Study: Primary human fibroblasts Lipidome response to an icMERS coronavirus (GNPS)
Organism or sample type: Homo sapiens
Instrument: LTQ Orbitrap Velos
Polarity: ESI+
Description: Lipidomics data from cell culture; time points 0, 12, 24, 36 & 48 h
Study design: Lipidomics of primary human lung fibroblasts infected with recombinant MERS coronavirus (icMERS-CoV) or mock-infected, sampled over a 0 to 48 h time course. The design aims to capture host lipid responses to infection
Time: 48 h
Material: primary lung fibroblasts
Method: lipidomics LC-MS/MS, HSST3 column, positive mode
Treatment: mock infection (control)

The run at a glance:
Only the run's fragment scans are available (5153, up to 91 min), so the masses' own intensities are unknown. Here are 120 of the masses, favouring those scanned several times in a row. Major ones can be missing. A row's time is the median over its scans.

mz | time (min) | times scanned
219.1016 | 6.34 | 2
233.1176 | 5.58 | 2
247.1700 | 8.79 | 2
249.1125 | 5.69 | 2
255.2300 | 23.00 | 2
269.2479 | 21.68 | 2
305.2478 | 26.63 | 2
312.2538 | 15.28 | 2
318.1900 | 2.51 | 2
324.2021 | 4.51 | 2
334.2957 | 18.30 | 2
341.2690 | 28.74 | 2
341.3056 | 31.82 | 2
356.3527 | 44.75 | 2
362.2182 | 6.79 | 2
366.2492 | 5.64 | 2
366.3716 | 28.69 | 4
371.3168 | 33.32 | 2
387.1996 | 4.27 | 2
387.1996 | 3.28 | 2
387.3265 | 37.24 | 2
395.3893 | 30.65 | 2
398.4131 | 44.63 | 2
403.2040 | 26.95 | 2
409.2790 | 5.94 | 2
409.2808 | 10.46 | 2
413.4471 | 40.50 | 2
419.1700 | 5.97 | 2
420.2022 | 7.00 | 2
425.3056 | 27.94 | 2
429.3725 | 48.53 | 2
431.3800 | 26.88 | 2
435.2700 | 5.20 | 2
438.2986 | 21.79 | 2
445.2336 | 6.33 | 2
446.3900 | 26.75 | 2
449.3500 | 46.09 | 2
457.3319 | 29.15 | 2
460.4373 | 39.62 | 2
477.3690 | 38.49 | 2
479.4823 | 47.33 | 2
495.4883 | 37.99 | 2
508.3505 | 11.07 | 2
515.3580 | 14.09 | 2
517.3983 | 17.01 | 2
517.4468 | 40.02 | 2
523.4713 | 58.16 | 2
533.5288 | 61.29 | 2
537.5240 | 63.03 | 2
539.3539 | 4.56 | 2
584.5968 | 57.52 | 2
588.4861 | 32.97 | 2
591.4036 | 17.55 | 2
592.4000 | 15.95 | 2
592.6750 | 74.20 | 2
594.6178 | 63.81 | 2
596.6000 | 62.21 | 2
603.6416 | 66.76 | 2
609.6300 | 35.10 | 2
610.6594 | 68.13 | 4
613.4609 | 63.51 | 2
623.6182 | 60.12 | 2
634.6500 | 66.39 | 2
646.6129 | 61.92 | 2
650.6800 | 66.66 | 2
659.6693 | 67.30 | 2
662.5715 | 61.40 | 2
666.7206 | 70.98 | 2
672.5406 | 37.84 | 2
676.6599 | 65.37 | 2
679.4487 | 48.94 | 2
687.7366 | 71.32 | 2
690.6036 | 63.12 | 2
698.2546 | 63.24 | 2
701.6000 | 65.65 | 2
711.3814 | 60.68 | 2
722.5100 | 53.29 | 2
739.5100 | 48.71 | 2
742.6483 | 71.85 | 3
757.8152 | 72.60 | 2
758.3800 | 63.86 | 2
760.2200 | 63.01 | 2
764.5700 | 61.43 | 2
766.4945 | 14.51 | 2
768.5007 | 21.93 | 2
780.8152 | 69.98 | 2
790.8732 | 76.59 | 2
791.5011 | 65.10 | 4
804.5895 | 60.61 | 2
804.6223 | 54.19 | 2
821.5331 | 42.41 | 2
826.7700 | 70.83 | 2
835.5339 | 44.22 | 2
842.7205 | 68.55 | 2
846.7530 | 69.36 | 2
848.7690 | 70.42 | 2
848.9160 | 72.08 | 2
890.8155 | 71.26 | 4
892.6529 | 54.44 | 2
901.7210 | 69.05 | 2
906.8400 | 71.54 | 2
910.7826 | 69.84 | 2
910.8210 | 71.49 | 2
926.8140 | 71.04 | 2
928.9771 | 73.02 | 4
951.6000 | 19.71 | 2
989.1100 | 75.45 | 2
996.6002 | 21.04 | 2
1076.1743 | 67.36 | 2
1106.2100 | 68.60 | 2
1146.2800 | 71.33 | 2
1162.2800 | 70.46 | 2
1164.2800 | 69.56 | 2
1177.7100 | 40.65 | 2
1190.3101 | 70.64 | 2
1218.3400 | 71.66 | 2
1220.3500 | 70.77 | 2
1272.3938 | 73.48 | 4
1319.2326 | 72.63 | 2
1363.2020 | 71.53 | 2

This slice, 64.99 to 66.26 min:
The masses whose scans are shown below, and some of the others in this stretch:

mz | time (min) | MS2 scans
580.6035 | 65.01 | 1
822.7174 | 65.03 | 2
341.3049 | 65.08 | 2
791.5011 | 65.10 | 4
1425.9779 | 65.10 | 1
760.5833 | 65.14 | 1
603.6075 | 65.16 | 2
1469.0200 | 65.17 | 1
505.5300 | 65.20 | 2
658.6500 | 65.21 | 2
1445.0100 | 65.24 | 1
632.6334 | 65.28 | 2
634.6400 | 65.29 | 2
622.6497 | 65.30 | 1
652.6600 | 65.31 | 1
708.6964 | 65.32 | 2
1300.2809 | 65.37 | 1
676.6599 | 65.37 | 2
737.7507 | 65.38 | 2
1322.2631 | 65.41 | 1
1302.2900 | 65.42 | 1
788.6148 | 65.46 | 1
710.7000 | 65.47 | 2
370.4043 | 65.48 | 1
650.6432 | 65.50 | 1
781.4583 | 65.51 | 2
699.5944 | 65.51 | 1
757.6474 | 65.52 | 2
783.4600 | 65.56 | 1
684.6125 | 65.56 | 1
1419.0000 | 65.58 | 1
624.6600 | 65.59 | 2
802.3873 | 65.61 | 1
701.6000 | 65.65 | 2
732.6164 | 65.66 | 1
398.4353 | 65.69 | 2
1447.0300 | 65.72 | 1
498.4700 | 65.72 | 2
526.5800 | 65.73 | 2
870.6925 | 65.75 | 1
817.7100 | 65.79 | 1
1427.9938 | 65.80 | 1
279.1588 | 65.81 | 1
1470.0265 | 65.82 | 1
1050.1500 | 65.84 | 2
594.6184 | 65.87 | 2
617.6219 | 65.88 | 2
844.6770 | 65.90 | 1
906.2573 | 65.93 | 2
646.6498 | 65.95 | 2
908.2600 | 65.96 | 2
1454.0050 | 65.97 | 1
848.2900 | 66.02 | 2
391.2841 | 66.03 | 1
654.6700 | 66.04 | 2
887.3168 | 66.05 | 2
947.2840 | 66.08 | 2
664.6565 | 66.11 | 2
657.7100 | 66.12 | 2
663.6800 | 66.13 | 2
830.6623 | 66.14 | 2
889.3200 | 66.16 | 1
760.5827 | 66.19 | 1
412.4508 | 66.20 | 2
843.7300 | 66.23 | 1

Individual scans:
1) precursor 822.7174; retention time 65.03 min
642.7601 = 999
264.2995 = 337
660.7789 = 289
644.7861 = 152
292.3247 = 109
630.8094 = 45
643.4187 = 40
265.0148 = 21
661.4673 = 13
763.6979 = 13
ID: Ion formula C50H96NO7+; adduct and structure open. This scan alone may not settle the call. Some main peaks are unassigned, so the spectrum may be mixed.

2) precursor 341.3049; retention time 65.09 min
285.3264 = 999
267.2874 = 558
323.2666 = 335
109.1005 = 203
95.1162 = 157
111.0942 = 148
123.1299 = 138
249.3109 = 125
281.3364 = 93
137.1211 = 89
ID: Tentative composition C21H41O3+.

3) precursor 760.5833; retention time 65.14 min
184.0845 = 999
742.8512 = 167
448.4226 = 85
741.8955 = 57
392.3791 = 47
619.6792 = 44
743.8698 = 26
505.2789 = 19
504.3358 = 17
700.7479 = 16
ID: Tentative composition C42H83NO8P+. (p = 0.87) Likely class: Glycerophospholipids.

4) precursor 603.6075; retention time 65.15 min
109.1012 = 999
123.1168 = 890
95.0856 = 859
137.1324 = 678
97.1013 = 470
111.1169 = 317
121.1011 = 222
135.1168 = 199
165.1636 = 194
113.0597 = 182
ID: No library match. Formula candidates: C41H79O2+, score 0.78. Under C41H79O2+: peaks explained: 165.1636 C12H21+, 137.1324 C10H17+, 135.1168 C10H15+, 123.1168 C9H15+, 121.1011 C9H13+, 113.0597 C6H9O2+, 111.1169 C8H15+, 109.1012 C8H13+, 97.1013 C7H13+, 95.0856 C7H11+.

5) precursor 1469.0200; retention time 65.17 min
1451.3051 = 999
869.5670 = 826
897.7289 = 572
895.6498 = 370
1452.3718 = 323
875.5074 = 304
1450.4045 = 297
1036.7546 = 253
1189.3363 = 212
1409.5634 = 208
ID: Tentative composition C81H148NO17P2+. Some main peaks are unassigned, so the spectrum may be mixed.

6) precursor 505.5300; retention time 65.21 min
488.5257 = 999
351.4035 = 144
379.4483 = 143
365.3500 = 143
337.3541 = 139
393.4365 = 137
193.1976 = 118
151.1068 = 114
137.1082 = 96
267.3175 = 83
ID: Ion formula C35H69O+; adduct and structure open. This scan alone may not settle the call.

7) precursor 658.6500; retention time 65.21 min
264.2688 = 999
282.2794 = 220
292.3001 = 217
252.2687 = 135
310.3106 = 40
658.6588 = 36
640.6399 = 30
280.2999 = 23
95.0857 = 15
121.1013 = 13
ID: [M+H-H2O]+ of Cer 18:1;O2/26:1, C44H85NO3 (rule-based lipid annotation).
Peak formulas, by exact mass:
  252.2687 C17H34N+
  264.2688 C18H34N+
  282.2794 C18H36NO+
  292.3001 C20H38N+
  310.3106 C20H40NO+

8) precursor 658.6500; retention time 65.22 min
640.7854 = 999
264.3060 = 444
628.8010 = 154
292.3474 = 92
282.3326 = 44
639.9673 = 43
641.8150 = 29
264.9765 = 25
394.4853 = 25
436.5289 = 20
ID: Likely inorganic or metal-containing ion. (p = 0.80)

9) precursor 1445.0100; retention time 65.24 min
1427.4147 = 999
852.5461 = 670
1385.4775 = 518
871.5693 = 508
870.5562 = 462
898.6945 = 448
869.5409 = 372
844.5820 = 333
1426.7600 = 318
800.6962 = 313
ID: Tentative composition C79H146NO17P2+. What was isolated is the M+2 isotope of that ion.

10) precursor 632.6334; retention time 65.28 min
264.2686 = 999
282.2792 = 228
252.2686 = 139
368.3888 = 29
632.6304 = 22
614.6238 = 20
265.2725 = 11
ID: Cer 18:1;O2/24:0, C42H83NO3, [M+H-H2O]+; ceramide by its class-specific fragments.
Peak formulas, by exact mass:
  252.2686 C17H34N+
  264.2686 C18H34N+
  282.2792 C18H36NO+
  632.6304 precursor

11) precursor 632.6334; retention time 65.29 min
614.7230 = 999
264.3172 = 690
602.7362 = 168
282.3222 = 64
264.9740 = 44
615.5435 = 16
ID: Ion formula C42H82NO2+; adduct and structure open. This scan alone may not settle the call. Some main peaks are unassigned, so the spectrum may be mixed.

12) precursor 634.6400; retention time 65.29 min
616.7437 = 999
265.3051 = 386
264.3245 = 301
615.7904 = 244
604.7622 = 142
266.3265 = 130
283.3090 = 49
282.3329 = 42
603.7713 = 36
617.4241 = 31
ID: Likely inorganic or metal-containing ion. This scan alone may not settle the call. (p = 0.78)

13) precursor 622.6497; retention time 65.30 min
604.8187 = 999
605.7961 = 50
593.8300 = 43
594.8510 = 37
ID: Tentative composition C41H84NO2+.

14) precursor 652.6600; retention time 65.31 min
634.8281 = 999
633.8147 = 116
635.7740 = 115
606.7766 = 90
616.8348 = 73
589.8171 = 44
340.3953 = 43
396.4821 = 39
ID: Tentative composition C42H86NO3+.

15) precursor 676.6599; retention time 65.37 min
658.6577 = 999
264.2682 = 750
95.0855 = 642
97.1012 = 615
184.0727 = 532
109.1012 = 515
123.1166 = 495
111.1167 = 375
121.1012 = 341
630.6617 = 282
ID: Level 3: Cer 18:1;O2/26:1 | C44H85NO3 | [M+H]+.
Peak formulas, by exact mass:
  95.0855 C7H11+
  97.1012 C7H13+
  109.1012 C8H13+
  111.1167 C8H15+
  121.1012 C9H13+
  123.1166 C9H15+
  264.2682 C18H34N+

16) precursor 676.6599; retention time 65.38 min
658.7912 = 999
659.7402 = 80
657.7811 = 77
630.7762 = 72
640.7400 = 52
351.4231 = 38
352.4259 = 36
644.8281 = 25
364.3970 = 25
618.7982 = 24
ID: Ion formula C44H86NO3+; adduct and structure open. This scan alone may not settle the call.

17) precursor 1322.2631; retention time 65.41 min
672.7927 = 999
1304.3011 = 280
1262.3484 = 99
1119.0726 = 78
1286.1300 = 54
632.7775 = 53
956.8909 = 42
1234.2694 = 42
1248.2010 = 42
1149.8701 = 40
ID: Tentative composition C84H166N2NaO6+. Another ion of the same compound would help confirm this. Some main peaks are unassigned, so the spectrum may be mixed.

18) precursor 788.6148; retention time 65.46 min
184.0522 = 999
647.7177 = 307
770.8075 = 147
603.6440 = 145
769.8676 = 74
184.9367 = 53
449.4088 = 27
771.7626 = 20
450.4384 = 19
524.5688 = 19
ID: Tentative composition C44H87NO8P+. (p = 0.69).
Peak formulas, by exact mass:
  603.6440 C42H83O+

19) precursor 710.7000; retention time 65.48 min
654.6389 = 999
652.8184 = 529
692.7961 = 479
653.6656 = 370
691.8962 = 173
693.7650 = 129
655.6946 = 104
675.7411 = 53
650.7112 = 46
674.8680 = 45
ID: Tentative composition C45H92NO4+.

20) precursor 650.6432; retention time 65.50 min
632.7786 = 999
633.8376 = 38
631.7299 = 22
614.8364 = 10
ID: Tentative composition C42H84NO3+. Some main peaks are unassigned, so the spectrum may be mixed.

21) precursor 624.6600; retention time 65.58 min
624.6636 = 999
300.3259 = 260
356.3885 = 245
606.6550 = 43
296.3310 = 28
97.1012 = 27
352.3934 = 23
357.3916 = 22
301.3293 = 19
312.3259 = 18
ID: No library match. Formula candidates: C41H86NO2+, score 0.36. Fragments with one fitting formula: 97.1012 C7H13+.

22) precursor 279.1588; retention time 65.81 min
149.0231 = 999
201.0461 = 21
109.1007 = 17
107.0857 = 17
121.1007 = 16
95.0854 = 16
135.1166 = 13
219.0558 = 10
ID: Tentatively Dibutyl phthalate, CCCCOC(=O)c1ccccc1C(=O)OCCCC or a related isomer (C16H22O4, [M+H]+). (p = 0.52). Likely class: Benzene and substituted derivatives.
Peak formulas, by exact mass:
  149.0231 C8H5O3+

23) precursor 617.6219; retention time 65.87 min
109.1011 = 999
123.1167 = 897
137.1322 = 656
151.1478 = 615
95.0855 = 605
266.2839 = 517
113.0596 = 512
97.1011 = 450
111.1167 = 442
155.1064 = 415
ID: Level 4: C42H81O2+.
Peak formulas, by exact mass:
  95.0855 C7H11+
  97.1011 C7H13+
  109.1011 C8H13+
  111.1167 C8H15+
  113.0596 C6H9O2+
  123.1167 C9H15+
  137.1322 C10H17+
  151.1478 C11H19+
  155.1064 C9H15O2+

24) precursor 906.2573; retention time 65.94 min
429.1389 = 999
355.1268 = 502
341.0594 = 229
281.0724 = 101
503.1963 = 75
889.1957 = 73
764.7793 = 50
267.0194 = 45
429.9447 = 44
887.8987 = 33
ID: Likely siloxane background ion. This scan alone may not settle the call. (p = 0.93)

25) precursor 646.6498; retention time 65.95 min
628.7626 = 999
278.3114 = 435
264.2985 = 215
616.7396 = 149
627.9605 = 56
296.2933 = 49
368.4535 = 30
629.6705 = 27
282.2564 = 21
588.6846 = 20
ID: Ion formula C43H84NO2+; adduct and structure open. This scan alone may not settle the call. Some main peaks are unassigned, so the spectrum may be mixed.

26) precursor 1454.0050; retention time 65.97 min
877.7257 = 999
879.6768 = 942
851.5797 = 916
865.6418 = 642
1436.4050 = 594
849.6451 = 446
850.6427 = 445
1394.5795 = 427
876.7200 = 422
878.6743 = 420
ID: Tentative composition C81H147O17P2+. Another ion of the same compound would help confirm this. Some main peaks are unassigned, so the spectrum may be mixed.

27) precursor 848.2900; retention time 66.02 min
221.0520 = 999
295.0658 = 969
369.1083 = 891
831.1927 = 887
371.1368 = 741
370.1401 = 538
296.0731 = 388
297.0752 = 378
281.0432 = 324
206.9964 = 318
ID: Likely siloxane background ion. This scan alone may not settle the call. (p = 0.93)

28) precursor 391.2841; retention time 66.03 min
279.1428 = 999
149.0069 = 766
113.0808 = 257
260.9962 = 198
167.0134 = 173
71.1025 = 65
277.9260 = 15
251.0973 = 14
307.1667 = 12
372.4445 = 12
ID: Tentative composition C24H39O4+. This scan alone may not settle the call. Some main peaks are unassigned, so the spectrum may be mixed.

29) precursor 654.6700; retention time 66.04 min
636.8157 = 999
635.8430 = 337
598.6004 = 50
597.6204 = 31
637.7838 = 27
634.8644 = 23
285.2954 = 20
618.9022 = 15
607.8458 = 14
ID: Likely inorganic or metal-containing ion. (p = 0.80)

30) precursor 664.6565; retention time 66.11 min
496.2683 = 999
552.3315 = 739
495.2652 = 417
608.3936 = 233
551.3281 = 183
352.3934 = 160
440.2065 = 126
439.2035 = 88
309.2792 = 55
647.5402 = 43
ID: Tentative composition C43H86NO3+. Some main peaks are unassigned, so the spectrum may be mixed.

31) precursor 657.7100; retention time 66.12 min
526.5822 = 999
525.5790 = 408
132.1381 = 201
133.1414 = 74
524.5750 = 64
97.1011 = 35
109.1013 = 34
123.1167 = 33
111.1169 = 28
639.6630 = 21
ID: Likely inorganic or metal-containing ion. (p = 0.80)

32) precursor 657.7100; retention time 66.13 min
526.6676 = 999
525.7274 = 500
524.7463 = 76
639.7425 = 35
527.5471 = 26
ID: Likely inorganic or metal-containing ion. This scan alone may not settle the call. (p = 0.78)

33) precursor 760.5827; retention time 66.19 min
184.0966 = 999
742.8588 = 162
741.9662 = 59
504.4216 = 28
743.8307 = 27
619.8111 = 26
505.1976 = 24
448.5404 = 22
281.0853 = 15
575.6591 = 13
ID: A weak lead: PC 34:1, C42H82NO8P, [M+H]+. This scan alone may not settle the call. (p = 0.60).
Peak formulas, by exact mass:
  184.0966 C9H14NO3+

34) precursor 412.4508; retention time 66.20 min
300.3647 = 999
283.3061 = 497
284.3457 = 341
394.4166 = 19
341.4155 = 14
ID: Ion formula C27H58NO+; adduct and structure open. This scan alone may not settle the call.

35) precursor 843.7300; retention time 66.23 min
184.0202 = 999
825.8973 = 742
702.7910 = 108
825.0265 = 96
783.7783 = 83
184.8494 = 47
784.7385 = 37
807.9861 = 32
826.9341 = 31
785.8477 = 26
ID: Tentative composition C49H100N2O6P+. This scan alone may not settle the call.

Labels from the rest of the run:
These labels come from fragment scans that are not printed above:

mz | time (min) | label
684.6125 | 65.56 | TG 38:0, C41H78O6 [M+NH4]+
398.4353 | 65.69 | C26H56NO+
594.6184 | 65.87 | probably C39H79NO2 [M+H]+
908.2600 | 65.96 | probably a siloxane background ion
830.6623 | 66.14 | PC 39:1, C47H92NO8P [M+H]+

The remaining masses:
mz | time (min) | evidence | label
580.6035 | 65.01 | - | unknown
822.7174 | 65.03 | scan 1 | probably C50H96NO7+ (the spectrum may be mixed)
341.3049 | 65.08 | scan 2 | tentatively C21H41O3+
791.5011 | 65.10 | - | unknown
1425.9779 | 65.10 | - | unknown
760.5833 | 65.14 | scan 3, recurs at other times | tentatively C42H83NO8P+ (perhaps background, or a peak's tail)
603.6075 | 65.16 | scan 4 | unknown
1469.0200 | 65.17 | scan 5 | tentatively C81H148NO17P2+ (the spectrum may be mixed)
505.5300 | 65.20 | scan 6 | probably C35H69O+
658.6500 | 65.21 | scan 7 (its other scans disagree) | Cer 18:1;O2/26:1, C44H85NO3 [M+H-H2O]+
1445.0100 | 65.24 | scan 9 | perhaps an isotope peak of C79H146NO17P2+
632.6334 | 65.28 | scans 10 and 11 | Cer 18:1;O2/24:0, C42H83NO3 [M+H-H2O]+
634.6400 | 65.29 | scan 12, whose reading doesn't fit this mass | unknown
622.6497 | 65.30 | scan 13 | tentatively C41H84NO2+
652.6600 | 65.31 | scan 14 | tentatively C42H86NO3+
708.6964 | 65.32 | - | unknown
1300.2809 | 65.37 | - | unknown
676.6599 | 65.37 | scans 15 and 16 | Cer 18:1;O2/26:1, C44H85NO3 [M+H]+
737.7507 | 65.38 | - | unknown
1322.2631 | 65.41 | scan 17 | tentatively C84H166N2NaO6+ (the spectrum may be mixed)
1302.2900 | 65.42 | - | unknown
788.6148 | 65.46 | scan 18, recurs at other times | tentatively C44H87NO8P+ (perhaps background, or a peak's tail)
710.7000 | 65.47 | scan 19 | tentatively C45H92NO4+
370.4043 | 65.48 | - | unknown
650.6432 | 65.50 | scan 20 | tentatively C42H84NO3+ (the spectrum may be mixed)
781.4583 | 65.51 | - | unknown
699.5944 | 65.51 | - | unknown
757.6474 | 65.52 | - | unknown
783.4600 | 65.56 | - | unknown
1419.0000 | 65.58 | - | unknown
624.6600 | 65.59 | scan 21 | unknown
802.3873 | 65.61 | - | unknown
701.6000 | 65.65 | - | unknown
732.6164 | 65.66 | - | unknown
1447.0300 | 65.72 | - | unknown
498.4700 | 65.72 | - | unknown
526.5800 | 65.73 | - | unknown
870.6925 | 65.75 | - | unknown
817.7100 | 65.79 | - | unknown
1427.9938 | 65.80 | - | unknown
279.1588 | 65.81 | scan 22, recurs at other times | tentatively Dibutyl phthalate or an isomer, C16H22O4 [M+H]+, usually a lab contaminant (perhaps background, or a peak's tail)
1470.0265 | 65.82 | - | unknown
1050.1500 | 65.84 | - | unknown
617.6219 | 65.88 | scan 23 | C42H81O2+
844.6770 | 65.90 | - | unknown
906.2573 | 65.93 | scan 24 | probably a siloxane background ion
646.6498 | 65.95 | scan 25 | probably C43H84NO2+ (the spectrum may be mixed)
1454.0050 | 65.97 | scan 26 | tentatively C81H147O17P2+ (the spectrum may be mixed)
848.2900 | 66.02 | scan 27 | probably a siloxane background ion
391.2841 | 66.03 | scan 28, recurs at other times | tentatively C24H39O4+ (the spectrum may be mixed) (perhaps background, or a peak's tail)
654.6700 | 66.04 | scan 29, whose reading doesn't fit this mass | unknown
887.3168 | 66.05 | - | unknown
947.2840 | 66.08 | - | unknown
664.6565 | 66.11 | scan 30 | tentatively C43H86NO3+ (the spectrum may be mixed)
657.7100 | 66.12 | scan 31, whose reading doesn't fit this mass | unknown
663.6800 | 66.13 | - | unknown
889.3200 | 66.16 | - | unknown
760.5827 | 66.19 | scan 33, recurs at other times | tentatively PC 34:1, C42H82NO8P [M+H]+ (perhaps background, or a peak's tail)
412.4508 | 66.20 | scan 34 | probably C27H58NO+
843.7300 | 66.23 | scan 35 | tentatively C49H100N2O6P+